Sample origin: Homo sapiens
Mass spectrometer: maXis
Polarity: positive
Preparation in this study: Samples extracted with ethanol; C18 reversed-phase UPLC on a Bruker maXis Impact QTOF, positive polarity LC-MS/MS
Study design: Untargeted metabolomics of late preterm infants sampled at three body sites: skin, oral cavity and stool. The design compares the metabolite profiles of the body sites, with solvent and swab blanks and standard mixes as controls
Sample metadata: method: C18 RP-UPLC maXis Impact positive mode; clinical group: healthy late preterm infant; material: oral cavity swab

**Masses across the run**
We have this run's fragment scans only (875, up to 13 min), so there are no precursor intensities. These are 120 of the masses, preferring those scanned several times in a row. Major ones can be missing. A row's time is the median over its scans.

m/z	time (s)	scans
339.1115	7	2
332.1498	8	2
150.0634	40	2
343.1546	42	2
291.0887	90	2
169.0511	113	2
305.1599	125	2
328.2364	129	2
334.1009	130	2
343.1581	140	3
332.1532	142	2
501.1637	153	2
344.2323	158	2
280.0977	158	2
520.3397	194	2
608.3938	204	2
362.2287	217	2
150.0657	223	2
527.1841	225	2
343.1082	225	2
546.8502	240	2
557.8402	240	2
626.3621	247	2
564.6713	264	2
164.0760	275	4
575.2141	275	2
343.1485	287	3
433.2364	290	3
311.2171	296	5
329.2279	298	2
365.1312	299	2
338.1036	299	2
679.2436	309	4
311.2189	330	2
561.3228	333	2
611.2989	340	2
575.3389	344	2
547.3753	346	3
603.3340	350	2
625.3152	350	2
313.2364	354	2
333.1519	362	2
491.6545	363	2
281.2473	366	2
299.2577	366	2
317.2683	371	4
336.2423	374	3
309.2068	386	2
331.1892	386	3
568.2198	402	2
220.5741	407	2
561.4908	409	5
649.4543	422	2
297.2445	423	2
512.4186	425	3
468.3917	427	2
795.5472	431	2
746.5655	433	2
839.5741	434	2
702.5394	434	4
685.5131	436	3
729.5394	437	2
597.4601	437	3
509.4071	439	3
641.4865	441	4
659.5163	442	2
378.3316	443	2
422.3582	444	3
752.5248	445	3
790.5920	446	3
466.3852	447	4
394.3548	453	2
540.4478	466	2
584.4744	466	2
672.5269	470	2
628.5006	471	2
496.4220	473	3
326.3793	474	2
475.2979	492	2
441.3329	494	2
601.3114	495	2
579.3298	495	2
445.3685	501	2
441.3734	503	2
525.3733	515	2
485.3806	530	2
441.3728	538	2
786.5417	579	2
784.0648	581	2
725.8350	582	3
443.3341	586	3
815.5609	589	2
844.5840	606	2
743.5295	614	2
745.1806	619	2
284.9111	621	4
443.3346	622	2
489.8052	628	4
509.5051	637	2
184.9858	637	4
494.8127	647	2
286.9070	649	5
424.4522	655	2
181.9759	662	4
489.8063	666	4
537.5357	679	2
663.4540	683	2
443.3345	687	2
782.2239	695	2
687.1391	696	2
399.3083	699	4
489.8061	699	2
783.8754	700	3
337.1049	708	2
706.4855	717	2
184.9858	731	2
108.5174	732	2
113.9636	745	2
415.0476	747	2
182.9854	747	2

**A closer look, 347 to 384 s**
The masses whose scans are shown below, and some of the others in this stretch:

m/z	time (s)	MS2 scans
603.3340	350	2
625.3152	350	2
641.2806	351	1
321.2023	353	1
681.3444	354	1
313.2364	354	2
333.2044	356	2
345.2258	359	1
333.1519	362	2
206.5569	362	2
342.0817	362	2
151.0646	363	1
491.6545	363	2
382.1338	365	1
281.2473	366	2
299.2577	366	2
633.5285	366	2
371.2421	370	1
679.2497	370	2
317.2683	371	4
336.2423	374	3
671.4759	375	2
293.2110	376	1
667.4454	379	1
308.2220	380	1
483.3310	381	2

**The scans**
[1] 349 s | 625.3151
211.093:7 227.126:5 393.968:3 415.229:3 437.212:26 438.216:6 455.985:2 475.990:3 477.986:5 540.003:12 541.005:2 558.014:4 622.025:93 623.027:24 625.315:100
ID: Ion formula probably C30H50NaO12+. A better scan would help confirm this. Much of the strong signal is not assigned to this ion.

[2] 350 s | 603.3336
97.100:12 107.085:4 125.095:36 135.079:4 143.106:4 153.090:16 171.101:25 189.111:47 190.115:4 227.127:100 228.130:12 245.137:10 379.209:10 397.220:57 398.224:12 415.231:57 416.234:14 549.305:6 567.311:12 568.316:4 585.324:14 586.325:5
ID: Ion formula probably C30H51O12+.
Assigned peaks: 585.324: C30H49O11+ (H2O lost); 567.311: C30H47O10+ (2 H2O lost); 549.305: C30H45O9+ (3 H2O lost); 415.231: C21H35O8+; 397.220: C21H33O7+; 379.209: C21H31O6+; 245.137: C12H21O5+; 227.127: C12H19O4+; 189.111: C9H17O4+; 171.101: C9H15O3+; 153.090: C9H13O2+; 143.106: C8H15O2+; 125.095: C8H13O+; 97.100: C7H13+

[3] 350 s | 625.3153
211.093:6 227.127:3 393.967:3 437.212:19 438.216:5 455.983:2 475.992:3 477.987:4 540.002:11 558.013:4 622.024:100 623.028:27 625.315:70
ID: Ion formula probably C30H50NaO12+. A better scan would help confirm this. Much of the strong signal is not assigned to this ion.

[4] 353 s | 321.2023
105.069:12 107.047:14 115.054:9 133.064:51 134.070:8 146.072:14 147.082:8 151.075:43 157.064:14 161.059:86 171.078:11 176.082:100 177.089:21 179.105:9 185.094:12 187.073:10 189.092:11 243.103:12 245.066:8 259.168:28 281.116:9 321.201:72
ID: Unassigned.

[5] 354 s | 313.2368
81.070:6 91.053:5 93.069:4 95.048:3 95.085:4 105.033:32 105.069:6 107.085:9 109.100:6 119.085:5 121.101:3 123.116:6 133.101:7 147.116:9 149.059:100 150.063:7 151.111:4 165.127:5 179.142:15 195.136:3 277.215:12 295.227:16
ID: C18H33O4+; most likely C18H32O4 as [M+H]+. No structure assigned.
Assigned peaks: 295.227: C18H31O3+ (H2O lost); 277.215: C18H29O2+ (2 H2O lost); 179.142: C12H19O+; 165.127: C11H17O+; 149.059: C9H9O2+; 147.116: C11H15+; 133.101: C10H13+; 123.116: C9H15+; 119.085: C9H11+; 109.100: C8H13+; 107.085: C8H11+; 105.069: C8H9+; 105.033: C7H5O+; 95.085: C7H11+; 93.069: C7H9+; 91.053: C7H7+; 81.070: C6H9+

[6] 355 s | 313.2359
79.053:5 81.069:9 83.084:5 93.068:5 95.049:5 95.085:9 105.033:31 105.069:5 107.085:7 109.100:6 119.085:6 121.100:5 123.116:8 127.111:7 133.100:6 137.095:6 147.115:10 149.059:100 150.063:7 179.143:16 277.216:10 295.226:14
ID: C18H33O4+; most likely C18H32O4 as [M+H]+. No structure assigned.
Assigned peaks: 295.226: C18H31O3+ (H2O lost); 277.216: C18H29O2+ (2 H2O lost); 179.143: C12H19O+; 149.059: C9H9O2+; 147.115: C11H15+; 137.095: C9H13O+; 133.100: C10H13+; 127.111: C8H15O+; 123.116: C9H15+; 121.100: C9H13+; 119.085: C9H11+; 107.085: C8H11+; 105.069: C8H9+; 105.033: C7H5O+; 95.085: C7H11+; 95.049: C6H7O+; 83.084: C6H11+; 81.069: C6H9+

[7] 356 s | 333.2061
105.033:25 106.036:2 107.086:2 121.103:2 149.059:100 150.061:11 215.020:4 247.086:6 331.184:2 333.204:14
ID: Ion formula probably C18H30NaO4+. This ion alone may not settle the call.
Assigned peaks: 333.204: C18H30NaO4+ precursor; 149.059: C9H9O2+

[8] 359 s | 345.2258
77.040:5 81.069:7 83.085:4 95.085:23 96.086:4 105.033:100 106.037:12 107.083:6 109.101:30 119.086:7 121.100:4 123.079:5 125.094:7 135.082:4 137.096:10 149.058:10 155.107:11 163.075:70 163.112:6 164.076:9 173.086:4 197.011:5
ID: Ion formula probably C18H33O6+. This ion alone may not settle the call.
Assigned peaks: 163.112: C11H15O+; 163.075: C10H11O2+; 155.107: C9H15O2+; 137.096: C9H13O+; 123.079: C8H11O+; 121.100: C9H13+; 119.086: C9H11+; 109.101: C8H13+; 105.033: C7H5O+; 95.085: C7H11+; 83.085: C6H11+; 81.069: C6H9+; 77.040: C6H5+

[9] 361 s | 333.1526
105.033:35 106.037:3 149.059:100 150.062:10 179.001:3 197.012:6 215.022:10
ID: [M+NH4]+ of C18H18O5; best candidate, uncertain: Diethylene glycol dibenzoate, O=C(OCCOCCOC(=O)c1ccccc1)c1ccccc1. The selected precursor is its M+1 isotope peak.

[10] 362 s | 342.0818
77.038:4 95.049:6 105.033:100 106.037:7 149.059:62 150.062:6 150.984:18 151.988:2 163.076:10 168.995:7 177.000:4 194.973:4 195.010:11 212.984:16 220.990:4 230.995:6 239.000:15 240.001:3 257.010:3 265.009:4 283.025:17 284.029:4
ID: Likely calcium adduct ion: CaC17H19N2OCl+.

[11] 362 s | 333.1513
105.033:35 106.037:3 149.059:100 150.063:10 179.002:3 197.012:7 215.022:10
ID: Likely Diethylene glycol dibenzoate, O=C(OCCOCCOC(=O)c1ccccc1)c1ccccc1 (C18H18O5, [M+NH4]+). The selected precursor is its M+1 isotope peak.

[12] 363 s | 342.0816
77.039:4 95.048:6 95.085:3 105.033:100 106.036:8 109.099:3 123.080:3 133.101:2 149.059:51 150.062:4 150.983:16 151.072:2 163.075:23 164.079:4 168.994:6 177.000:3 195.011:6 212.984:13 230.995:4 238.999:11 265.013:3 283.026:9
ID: Likely calcium adduct ion: CaC17H19N2OCl+.

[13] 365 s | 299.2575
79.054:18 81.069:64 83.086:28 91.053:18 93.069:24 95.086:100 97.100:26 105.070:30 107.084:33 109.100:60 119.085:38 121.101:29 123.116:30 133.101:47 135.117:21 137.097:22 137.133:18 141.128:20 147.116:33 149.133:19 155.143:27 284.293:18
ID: Ion formula C18H35O3+; adduct and structure open.
Assigned peaks: 155.143: C10H19O+; 149.133: C11H17+; 147.116: C11H15+; 141.128: C9H17O+; 137.133: C10H17+; 137.097: C9H13O+; 135.117: C10H15+; 133.101: C10H13+; 123.116: C9H15+; 121.101: C9H13+; 119.085: C9H11+; 109.100: C8H13+; 107.084: C8H11+; 105.070: C8H9+; 97.100: C7H13+; 95.086: C7H11+; 93.069: C7H9+; 91.053: C7H7+; 83.086: C6H11+; 81.069: C6H9+; 79.054: C6H7+

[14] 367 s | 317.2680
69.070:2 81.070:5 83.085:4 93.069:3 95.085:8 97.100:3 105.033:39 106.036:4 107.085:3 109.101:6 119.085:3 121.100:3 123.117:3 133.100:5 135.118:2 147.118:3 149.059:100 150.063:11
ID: C18H37O4+; most likely C18H36O4 as [M+H]+. No structure assigned.

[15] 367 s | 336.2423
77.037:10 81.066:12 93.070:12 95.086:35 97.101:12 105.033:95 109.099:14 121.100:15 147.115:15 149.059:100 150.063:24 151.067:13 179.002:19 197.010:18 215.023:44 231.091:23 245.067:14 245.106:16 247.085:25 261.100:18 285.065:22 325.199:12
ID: Fragments with one fitting formula: 97.101 C7H13+, 95.086 C7H11+, 93.070 C7H9+.

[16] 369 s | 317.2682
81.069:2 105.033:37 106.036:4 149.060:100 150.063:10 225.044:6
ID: C18H37O4+; most likely C18H36O4 as [M+H]+. No structure assigned.

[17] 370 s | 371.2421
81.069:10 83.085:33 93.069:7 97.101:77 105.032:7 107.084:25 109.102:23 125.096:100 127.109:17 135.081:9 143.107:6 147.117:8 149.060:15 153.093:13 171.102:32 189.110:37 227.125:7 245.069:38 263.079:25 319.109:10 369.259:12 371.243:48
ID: Ion formula probably C20H35O6+. This ion alone may not settle the call.
Assigned peaks: 371.243: C20H35O6+ precursor; 171.102: C9H15O3+; 149.060: C9H9O2+; 147.117: C11H15+; 143.107: C8H15O2+; 135.081: C9H11O+; 125.096: C8H13O+; 109.102: C8H13+; 105.032: C7H5O+; 97.101: C7H13+; 93.069: C7H9+; 83.085: C6H11+; 81.069: C6H9+

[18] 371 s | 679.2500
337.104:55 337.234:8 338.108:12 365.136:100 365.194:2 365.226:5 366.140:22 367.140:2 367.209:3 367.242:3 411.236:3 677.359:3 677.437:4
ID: Ion formula probably C38H40NaO10+. This ion alone may not settle the call.

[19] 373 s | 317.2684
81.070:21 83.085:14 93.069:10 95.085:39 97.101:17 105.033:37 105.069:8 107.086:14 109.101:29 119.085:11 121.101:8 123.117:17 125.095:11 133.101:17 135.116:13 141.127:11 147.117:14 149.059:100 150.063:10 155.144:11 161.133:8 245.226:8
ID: Ion formula C18H37O4+; adduct and structure open. Likely class: Fatty Acyls.
Assigned peaks: 245.226: C18H29+; 161.133: C12H17+; 155.144: C10H19O+; 147.117: C11H15+; 141.127: C9H17O+; 135.116: C10H15+; 133.101: C10H13+; 125.095: C8H13O+; 123.117: C9H15+; 121.101: C9H13+; 119.085: C9H11+; 109.101: C8H13+; 107.086: C8H11+; 105.069: C8H9+; 97.101: C7H13+; 95.085: C7H11+; 93.069: C7H9+; 83.085: C6H11+; 81.070: C6H9+

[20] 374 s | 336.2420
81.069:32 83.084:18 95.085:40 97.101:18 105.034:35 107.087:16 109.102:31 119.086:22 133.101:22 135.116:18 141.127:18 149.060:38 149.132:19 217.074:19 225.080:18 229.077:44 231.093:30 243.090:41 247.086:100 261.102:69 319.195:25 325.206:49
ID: Likely calcium adduct ion: CaC15H38NO4+.

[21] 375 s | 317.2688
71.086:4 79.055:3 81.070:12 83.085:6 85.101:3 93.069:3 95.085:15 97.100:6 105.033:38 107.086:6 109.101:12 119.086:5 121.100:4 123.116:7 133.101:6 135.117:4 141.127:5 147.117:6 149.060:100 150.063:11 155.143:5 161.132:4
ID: C18H37O4+; most likely C18H36O4 as [M+H]+. No structure assigned.

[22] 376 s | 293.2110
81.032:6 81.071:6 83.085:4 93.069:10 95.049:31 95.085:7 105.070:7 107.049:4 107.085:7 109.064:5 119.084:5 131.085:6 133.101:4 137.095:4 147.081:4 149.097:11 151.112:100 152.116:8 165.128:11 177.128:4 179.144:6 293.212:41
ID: Ion formula C18H29O3+; adduct and structure open.
Assigned peaks: 293.212: C18H29O3+ precursor; 179.144: C12H19O+; 177.128: C12H17O+; 165.128: C11H17O+; 151.112: C10H15O+; 149.097: C10H13O+; 133.101: C10H13+; 131.085: C10H11+; 119.084: C9H11+; 109.064: C7H9O+; 107.085: C8H11+; 107.049: C7H7O+; 105.070: C8H9+; 95.085: C7H11+; 95.049: C6H7O+; 93.069: C7H9+; 83.085: C6H11+; 81.071: C6H9+; 81.032: C5H5O+

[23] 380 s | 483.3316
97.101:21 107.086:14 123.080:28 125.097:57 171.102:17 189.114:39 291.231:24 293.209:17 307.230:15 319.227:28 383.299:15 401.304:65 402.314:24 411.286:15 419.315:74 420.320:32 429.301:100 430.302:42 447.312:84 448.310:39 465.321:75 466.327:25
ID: C27H47O7+; most likely C27H46O7 as [M+H]+. No structure assigned.
Assigned peaks: 465.321: C27H45O6+ (H2O lost); 447.312: C27H43O5+ (2 H2O lost); 429.301: C27H41O4+ (3 H2O lost); 419.315: C26H43O4+ (CH2O2 + H2O lost); 411.286: C27H39O3+; 401.304: C26H41O3+; 319.227: C20H31O3+; 307.230: C19H31O3+; 293.209: C18H29O3+; 291.231: C19H31O2+; 171.102: C9H15O3+; 125.097: C8H13O+; 123.080: C8H11O+; 107.086: C8H11+; 97.101: C7H13+

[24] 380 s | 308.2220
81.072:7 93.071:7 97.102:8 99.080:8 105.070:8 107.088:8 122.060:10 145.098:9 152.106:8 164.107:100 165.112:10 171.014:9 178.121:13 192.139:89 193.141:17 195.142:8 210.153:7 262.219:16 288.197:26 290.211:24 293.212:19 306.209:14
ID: Ion formula C18H30NO3+; adduct and structure open.
Assigned peaks: 290.211: C18H28NO2+ (H2O lost); 262.219: C17H28NO+ (CH2O2 lost); 192.139: C12H18NO+; 178.121: C11H16NO+; 164.107: C10H14NO+; 152.106: C9H14NO+; 122.060: C7H8NO+; 105.070: C8H9+; 99.080: C6H11O+; 97.102: C7H13+; 93.071: C7H9+

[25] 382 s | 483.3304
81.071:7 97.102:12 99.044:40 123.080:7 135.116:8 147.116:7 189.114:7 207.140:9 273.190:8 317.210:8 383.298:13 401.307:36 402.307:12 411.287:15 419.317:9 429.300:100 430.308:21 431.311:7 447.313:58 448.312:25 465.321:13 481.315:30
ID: Ion formula probably C27H47O7+. A better scan would help confirm this.
Assigned peaks: 465.321: C27H45O6+ (H2O lost); 447.313: C27H43O5+ (2 H2O lost); 429.300: C27H41O4+ (3 H2O lost); 419.317: C26H43O4+ (CH2O2 + H2O lost); 411.287: C27H39O3+; 401.307: C26H41O3+; 383.298: C26H39O2+; 189.114: C9H17O4+; 147.116: C11H15+; 135.116: C10H15+; 123.080: C8H11O+; 99.044: C5H7O2+; 97.102: C7H13+; 81.071: C6H9+

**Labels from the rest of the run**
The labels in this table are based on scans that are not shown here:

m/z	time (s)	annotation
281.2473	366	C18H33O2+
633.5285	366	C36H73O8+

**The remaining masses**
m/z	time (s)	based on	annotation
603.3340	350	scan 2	tentatively C30H51O12+
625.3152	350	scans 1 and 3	tentatively C30H50NaO12+ (the spectrum may be mixed)
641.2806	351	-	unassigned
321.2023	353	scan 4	unassigned
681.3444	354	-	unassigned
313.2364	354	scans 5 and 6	probably C18H32O4 [M+H]+
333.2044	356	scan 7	tentatively C18H30NaO4+
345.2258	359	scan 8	tentatively C18H33O6+
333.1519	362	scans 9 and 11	perhaps an isotope peak of C18H22NO5+
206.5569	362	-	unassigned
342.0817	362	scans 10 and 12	probably a calcium adduct ion
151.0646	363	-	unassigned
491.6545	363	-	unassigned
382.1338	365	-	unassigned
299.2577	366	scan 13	C18H35O3+
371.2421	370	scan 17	tentatively C20H35O6+
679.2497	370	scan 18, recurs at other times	tentatively C38H40NaO10+ (perhaps background, or a peak's tail)
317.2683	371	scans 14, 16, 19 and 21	probably C18H36O4 [M+H]+
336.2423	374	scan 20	probably a calcium adduct ion
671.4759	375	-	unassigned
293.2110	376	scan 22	C18H29O3+
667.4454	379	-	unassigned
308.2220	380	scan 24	C18H30NO3+
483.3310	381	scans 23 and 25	probably C27H46O7 [M+H]+